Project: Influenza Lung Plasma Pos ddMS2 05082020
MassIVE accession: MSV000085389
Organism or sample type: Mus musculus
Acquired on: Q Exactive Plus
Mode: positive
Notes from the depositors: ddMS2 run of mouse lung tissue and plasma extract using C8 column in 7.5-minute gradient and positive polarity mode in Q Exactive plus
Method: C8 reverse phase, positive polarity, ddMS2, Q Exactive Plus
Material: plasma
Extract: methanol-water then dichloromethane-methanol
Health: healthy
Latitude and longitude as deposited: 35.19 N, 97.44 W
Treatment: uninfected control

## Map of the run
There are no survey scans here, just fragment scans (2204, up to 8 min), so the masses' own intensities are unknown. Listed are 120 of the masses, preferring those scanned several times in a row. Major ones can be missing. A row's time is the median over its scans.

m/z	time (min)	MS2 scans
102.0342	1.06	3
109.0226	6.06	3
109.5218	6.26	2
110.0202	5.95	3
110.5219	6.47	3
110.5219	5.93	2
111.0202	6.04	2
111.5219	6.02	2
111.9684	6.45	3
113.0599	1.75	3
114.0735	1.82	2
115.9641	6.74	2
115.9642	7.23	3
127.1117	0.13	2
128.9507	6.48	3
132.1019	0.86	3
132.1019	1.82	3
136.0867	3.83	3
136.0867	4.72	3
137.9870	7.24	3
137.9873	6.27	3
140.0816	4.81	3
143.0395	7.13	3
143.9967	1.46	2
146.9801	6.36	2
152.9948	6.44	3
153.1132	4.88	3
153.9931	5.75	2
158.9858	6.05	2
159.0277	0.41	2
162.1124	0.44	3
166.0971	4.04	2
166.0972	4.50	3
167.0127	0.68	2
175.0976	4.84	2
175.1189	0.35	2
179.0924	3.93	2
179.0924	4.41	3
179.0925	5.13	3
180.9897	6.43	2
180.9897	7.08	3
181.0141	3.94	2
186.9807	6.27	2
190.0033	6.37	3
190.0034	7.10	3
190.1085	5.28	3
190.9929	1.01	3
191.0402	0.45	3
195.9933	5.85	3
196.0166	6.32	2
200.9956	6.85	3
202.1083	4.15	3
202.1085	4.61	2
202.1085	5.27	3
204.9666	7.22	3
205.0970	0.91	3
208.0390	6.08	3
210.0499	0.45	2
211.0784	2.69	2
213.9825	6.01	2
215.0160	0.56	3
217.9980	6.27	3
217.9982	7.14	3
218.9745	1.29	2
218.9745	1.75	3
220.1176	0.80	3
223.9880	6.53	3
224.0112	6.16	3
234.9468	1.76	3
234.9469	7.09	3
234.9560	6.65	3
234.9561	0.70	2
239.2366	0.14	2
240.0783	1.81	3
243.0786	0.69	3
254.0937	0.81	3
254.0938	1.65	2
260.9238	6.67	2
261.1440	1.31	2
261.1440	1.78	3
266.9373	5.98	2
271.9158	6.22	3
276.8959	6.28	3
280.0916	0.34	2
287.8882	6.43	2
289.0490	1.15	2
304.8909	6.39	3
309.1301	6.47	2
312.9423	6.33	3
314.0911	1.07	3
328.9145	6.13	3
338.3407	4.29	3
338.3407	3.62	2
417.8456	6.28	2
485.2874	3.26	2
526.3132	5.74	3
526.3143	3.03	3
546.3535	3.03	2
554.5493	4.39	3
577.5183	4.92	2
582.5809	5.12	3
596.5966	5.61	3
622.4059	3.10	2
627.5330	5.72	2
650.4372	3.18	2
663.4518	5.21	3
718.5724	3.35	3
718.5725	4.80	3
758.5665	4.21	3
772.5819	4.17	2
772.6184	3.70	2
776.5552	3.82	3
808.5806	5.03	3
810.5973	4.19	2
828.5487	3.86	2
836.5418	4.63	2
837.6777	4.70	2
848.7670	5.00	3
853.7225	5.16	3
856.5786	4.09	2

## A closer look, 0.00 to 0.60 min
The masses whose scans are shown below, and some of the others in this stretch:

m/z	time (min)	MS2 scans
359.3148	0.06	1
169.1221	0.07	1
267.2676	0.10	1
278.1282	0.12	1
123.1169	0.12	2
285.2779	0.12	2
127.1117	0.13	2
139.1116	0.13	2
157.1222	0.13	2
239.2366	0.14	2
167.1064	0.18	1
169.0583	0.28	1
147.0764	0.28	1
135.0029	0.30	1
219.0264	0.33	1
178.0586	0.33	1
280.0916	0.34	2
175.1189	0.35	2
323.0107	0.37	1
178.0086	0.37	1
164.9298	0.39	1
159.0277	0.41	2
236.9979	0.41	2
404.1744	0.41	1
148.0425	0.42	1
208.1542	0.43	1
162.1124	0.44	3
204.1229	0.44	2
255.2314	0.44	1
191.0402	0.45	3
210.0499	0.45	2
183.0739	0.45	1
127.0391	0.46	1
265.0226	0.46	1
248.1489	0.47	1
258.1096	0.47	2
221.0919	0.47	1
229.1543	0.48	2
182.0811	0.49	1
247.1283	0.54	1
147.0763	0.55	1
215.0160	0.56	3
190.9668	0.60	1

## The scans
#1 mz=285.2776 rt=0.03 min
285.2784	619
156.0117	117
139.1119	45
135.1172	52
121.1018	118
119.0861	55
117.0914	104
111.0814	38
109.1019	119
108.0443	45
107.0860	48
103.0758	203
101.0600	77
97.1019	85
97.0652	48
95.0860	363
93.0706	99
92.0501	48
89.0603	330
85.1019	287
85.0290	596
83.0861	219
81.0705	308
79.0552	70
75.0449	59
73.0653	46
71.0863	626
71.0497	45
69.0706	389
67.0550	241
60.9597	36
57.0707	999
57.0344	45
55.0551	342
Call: [M+H]+ of C18H36O2; a weak lead is stearic acid, CCCCCCCCCCCCCCCCCC(=O)O or something close to it. Likely class: Fatty Acyls.
Peak assignments:
- 285.2784 C18H37O2+ precursor
- 139.1119 C9H15O+
- 135.1172 C10H15+
- 121.1018 C9H13+
- 117.0914 C6H13O2+
- 109.1019 C8H13+
- 107.0860 C8H11+
- 103.0758 C5H11O2+
- 101.0600 C5H9O2+
- 97.1019 C7H13+
- 97.0652 C6H9O+
- 95.0860 C7H11+
- 93.0706 C7H9+
- 85.1019 C6H13+
- 83.0861 C6H11+
- 81.0705 C6H9+
- 79.0552 C6H7+
- 75.0449 C3H7O2+
- 73.0653 C4H9O+
- 71.0863 C5H11+
- 71.0497 C4H7O+
- 69.0706 C5H9+
- 67.0550 C5H7+
- 57.0707 C4H9+
- 57.0344 C3H5O+
- 55.0551 C4H7+

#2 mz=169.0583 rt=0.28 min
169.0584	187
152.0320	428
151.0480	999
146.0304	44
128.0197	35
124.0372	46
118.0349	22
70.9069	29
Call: Glutamine, NC(=O)CCC(N)C(=O)O; C5H10N2O3, [M+Na]+. No standard was run. Likely class: Carboxylic acids and derivatives.
Peak assignments:
- 169.0584 C5H10N2NaO3+ precursor
- 152.0320 C5H7NNaO3+ (NH3 lost)
- 151.0480 C5H8N2NaO2+ (H2O lost)
- 124.0372 C4H7NNaO2+ (CH3NO lost)
Chance of each structure for C5H10N2O3 [M+Na]+:
- Glutamine, NC(=O)CCC(N)C(=O)O 0.93
- other 0.07

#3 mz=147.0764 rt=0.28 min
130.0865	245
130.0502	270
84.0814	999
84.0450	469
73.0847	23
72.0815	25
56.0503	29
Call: Comes out with scan 2, and the two masses fit one molecule, C5H10N2O3, as [M+Na]+ there and [M+H]+ here. So this ion is probably C5H11N2O3+.

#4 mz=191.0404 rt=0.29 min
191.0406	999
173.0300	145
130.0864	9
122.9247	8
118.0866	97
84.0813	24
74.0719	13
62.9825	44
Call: Neutral losses: H2O to 173.0300.

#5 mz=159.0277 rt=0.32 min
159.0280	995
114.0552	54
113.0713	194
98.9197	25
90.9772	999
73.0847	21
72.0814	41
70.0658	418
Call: No confident match or formula.

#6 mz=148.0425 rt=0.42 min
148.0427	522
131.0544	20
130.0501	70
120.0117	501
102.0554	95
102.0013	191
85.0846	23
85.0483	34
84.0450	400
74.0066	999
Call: Ion formula C5H10NO2S+; adduct and structure open. Likely class: Carboxylic acids and derivatives.
Peak assignments:
- 148.0427 C5H10NO2S+ precursor
- 120.0117 C3H6NO2S+ (C2H4 lost)
- 102.0554 C4H8NO2+ (CH2S lost)
- 102.0013 C3H4NOS+ (C2H6O lost)
- 84.0450 C4H6NO+ (CH4OS lost)
- 74.0066 C2H4NS+ (C3H6O2 lost)

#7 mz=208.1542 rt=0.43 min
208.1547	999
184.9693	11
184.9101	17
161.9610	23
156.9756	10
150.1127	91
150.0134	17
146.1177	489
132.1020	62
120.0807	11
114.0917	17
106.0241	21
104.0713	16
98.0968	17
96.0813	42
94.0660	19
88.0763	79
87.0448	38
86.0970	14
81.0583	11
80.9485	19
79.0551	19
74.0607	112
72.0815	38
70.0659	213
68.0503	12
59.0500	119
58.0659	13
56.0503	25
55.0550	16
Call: Ion formula C9H22NO4+; adduct and structure open.
Peak assignments:
- 208.1547 C9H22NO4+ precursor
- 150.1127 C6H16NO3+ (C3H6O lost)
- 146.1177 C7H16NO2+ (C2H6O2 lost)
- 132.1020 C6H14NO2+ (C3H8O2 lost)
- 96.0813 C6H10N+
- 88.0763 C4H10NO+
- 87.0448 C4H7O2+
- 74.0607 C3H8NO+
- 72.0815 C4H10N+
- 70.0659 C4H8N+
- 59.0500 C3H7O+
- 56.0503 C3H6N+
Chance of each structure for C9H22NO4 [M]+:
- tris(2-hydroxyethyl)-(2-hydroxypropyl)azanium, CC(O)C[N+](CCO)(CCO)CCO 0.19
- other 0.81

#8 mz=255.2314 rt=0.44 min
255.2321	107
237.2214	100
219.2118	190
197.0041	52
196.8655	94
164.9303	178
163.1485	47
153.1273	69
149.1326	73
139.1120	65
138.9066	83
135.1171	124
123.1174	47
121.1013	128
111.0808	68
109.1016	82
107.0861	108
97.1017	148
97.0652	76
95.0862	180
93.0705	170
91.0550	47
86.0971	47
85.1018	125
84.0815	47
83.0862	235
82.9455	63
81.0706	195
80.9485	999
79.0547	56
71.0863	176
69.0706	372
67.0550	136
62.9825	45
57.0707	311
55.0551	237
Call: Ion formula C16H31O2+; adduct and structure open. Likely class: Fatty Acyls.
Peak assignments:
- 255.2321 C16H31O2+ precursor
- 237.2214 C16H29O+ (H2O lost)
- 219.2118 C16H27+ (2 H2O lost)
- 153.1273 C10H17O+
- 139.1120 C9H15O+
- 135.1171 C10H15+
- 123.1174 C9H15+
- 121.1013 C9H13+
- 111.0808 C7H11O+
- 109.1016 C8H13+
- 107.0861 C8H11+
- 97.1017 C7H13+
- 97.0652 C6H9O+
- 95.0862 C7H11+
- 93.0705 C7H9+
- 91.0550 C7H7+
- 85.1018 C6H13+
- 83.0862 C6H11+
- 81.0706 C6H9+
- 79.0547 C6H7+
- 71.0863 C5H11+
- 69.0706 C5H9+
- 67.0550 C5H7+
- 57.0707 C4H9+
- 55.0551 C4H7+

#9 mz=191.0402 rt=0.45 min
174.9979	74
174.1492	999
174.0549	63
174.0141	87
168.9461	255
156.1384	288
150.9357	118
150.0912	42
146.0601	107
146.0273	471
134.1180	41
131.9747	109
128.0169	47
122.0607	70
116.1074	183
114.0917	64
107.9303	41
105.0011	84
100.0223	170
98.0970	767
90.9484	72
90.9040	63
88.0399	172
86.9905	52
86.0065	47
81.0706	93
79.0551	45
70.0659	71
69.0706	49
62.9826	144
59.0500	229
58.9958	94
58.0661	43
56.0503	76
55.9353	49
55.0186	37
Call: Unknown.

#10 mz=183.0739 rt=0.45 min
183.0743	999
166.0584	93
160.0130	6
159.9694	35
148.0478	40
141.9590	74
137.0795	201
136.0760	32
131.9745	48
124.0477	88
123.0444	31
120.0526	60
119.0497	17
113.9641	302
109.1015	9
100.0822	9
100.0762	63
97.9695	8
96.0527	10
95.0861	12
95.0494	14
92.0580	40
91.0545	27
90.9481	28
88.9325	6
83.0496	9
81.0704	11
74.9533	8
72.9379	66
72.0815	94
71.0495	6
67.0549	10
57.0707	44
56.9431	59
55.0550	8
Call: Likely inorganic or metal-containing ion. This scan alone may not settle the call.

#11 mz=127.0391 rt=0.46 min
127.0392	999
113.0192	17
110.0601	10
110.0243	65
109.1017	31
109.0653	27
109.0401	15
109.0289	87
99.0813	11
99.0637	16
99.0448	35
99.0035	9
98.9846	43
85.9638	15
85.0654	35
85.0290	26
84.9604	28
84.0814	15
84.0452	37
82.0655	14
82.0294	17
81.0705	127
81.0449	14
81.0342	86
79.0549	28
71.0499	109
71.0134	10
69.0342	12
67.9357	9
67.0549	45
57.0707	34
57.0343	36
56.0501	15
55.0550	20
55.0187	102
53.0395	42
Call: Neutral losses: H2O to 109.0289, CO to 99.0448, CH2O2 to 81.0342, C2H2O3 to 53.0395. Low-mass fragments fit 109.0289 C6H5O2+, 99.0448 C5H7O2+, 85.0290 C4H5O2+, 82.0294 C4H4NO+, 81.0449 C4H5N2+, 81.0342 C5H5O+, 79.0549 C6H7+, 71.0499 C4H7O+, 71.0134 C3H3O2+, 69.0342 C4H5O+, 67.0549 C5H7+, 57.0343 C3H5O+, 55.0550 C4H7+, 55.0187 C3H3O+, 53.0395 C4H5+.

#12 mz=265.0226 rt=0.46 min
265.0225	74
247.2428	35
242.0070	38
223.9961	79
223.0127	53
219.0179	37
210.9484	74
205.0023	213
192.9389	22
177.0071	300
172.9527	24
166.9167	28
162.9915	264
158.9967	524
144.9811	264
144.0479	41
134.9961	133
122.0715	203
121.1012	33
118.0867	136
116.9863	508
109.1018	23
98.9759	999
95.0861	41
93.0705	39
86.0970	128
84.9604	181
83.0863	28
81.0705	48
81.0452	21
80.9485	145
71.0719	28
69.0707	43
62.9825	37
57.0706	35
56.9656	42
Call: Likely calcium adduct ion: CaC7H13O8+.

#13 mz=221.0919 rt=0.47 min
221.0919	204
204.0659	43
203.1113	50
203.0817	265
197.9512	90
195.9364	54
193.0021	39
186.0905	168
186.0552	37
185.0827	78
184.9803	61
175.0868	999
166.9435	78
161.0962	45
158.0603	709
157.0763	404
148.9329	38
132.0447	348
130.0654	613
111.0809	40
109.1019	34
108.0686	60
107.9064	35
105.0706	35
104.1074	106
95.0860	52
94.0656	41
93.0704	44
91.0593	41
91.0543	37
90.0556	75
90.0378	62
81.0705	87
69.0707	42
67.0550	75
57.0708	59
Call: [M+H]+ of C11H12N2O3; best candidate, uncertain: Oxindolylalanine, NC(CC1C(=O)Nc2ccccc21)C(=O)O.
Peak assignments:
- 221.0919 C11H13N2O3+ precursor
- 204.0659 C11H10NO3+ (NH3 lost)
- 203.0817 C11H11N2O2+ (H2O lost)
- 175.0868 C10H11N2O+ (CH2O2 lost)
- 158.0603 C10H8NO+ (CH5NO2 lost)
- 157.0763 C10H9N2+ (CH2O2 + H2O lost)
- 132.0447 C8H6NO+ (C3H7NO2 lost)
- 130.0654 C9H8N+ (C2H5NO3 lost)
- 95.0860 C7H11+
- 94.0656 C6H8N+
- 93.0704 C7H9+
- 90.0556 C3H8NO2+
- 81.0705 C6H9+
- 69.0707 C5H9+
- 67.0550 C5H7+
- 57.0708 C4H9+
Chance of each structure for C11H12N2O3 [M+H]+:
- Oxindolylalanine, NC(CC1C(=O)Nc2ccccc21)C(=O)O 0.60
- O=C(O)C1CC2c3ccccc3NOC2N1 0.04
- 2-(3-amino-2-oxo-3,4-dihydro-1H-quinolin-4-yl)acetic acid, NC1C(=O)Nc2ccccc2C1CC(=O)O 0.04
- O=C(O)C1CC2(O)c3ccccc3NC2N1 0.03
- other 0.29

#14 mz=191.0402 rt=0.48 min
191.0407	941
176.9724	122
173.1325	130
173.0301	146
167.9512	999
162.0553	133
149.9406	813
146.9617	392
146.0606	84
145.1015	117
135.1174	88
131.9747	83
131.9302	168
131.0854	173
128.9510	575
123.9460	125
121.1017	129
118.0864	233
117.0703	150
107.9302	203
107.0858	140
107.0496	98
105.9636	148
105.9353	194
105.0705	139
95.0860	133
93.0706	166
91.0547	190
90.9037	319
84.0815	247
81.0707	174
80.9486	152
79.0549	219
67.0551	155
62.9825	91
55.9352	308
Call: Neutral losses: H2O to 173.0301. Low-mass fragments fit 117.0703 C9H9+.

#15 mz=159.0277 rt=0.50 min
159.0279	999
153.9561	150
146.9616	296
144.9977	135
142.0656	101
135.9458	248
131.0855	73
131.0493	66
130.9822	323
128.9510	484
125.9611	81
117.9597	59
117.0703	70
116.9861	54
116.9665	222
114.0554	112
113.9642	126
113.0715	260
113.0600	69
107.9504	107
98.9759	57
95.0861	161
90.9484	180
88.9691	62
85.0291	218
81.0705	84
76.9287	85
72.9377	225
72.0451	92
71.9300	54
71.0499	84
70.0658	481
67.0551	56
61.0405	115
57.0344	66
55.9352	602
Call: Likely inorganic or metal-containing ion. This scan alone may not settle the call.

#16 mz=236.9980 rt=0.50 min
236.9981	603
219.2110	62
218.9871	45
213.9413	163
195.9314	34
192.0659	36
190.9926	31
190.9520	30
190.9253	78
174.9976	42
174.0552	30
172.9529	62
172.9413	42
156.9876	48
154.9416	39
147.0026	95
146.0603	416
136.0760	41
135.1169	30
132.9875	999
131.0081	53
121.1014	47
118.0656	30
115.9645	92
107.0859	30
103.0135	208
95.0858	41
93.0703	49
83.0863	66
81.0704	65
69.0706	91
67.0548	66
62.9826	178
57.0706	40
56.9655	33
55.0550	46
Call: No annotation.

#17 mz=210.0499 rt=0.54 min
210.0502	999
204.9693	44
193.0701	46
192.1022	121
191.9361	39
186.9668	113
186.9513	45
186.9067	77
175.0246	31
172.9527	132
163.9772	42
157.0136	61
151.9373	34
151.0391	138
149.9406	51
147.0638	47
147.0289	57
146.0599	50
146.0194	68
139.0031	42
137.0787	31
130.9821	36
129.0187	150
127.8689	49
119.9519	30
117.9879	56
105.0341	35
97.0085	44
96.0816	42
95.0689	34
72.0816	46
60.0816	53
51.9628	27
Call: Unknown.

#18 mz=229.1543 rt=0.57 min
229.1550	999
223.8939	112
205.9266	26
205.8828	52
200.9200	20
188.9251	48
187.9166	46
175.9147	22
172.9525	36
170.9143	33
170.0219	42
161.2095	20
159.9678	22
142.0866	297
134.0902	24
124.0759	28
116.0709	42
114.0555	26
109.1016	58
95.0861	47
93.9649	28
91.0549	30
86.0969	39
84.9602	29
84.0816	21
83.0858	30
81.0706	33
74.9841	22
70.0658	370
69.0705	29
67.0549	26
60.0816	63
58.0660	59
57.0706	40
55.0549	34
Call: Best ion formula, uncertain: C11H21N2O3+.
Peak assignments:
- 229.1550 C11H21N2O3+ precursor
- 142.0866 C7H12NO2+ (C4H9NO lost)
- 124.0759 C7H10NO+
- 116.0709 C5H10NO2+
- 114.0555 C5H8NO2+
- 109.1016 C8H13+
- 95.0861 C7H11+
- 91.0549 C7H7+
- 86.0969 C5H12N+
- 84.0816 C5H10N+
- 83.0858 C6H11+
- 81.0706 C6H9+
- 70.0658 C4H8N+
- 69.0705 C5H9+
- 67.0549 C5H7+
- 60.0816 C3H10N+
- 58.0660 C3H8N+
- 57.0706 C4H9+
- 55.0549 C4H7+

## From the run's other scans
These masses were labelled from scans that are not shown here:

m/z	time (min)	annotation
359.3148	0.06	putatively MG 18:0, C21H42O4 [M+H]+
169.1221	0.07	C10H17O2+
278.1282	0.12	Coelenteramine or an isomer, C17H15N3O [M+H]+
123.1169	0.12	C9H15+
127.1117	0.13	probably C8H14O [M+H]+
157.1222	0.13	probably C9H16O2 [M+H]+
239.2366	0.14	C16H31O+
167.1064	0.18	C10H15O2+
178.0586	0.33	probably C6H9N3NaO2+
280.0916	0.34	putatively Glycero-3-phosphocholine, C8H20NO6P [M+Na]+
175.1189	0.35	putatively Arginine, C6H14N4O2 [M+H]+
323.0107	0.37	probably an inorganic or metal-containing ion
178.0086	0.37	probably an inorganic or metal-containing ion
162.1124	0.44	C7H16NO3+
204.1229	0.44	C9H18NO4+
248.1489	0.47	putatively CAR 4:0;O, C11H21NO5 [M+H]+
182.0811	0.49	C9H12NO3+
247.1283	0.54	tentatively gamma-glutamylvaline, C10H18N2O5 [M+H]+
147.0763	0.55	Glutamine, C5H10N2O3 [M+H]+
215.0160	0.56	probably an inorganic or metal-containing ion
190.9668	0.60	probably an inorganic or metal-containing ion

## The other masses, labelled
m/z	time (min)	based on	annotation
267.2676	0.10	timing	probably [M+H-H2O]+ of the molecule that gives 285.2779 (tentatively stearic acid or an isomer)
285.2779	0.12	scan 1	tentatively stearic acid or an isomer, C18H36O2 [M+H]+
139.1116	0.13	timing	probably [M+H-H2O]+ of the molecule that gives 157.1222 (C9H16O2)
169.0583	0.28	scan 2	Glutamine, C5H10N2O3 [M+Na]+
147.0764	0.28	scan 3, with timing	probably [M+H]+ of the molecule that gives 169.0583 (Glutamine)
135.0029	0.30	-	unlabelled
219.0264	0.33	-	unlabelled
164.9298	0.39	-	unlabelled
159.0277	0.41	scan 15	probably an inorganic or metal-containing ion
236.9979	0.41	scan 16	unlabelled
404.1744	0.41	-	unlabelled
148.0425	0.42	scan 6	C5H10NO2S+
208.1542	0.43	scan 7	C9H22NO4+
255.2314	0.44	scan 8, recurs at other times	C16H31O2+ (perhaps background, or a peak's tail)
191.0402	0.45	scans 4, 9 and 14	unlabelled
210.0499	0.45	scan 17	unlabelled
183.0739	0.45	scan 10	probably an inorganic or metal-containing ion
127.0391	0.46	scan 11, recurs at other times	unlabelled (perhaps background, or a peak's tail)
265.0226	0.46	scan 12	probably a calcium adduct ion
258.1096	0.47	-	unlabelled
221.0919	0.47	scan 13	tentatively Oxindolylalanine, C11H12N2O3 [M+H]+
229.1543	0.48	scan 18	tentatively C11H21N2O3+

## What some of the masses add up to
- At 0.12 min, 2 masses probably come from one molecule, tentatively stearic acid or an isomer (C18H36O2): 285.2779 [M+H]+ and 267.2676 [M+H-H2O]+.
- At 0.13 min, 2 masses probably come from one molecule, C9H16O2: 157.1222 [M+H]+ and 139.1116 [M+H-H2O]+.
- At 0.28 min, 2 masses probably come from one molecule, Glutamine (C5H10N2O3): 169.0583 [M+Na]+ and 147.0764 [M+H]+.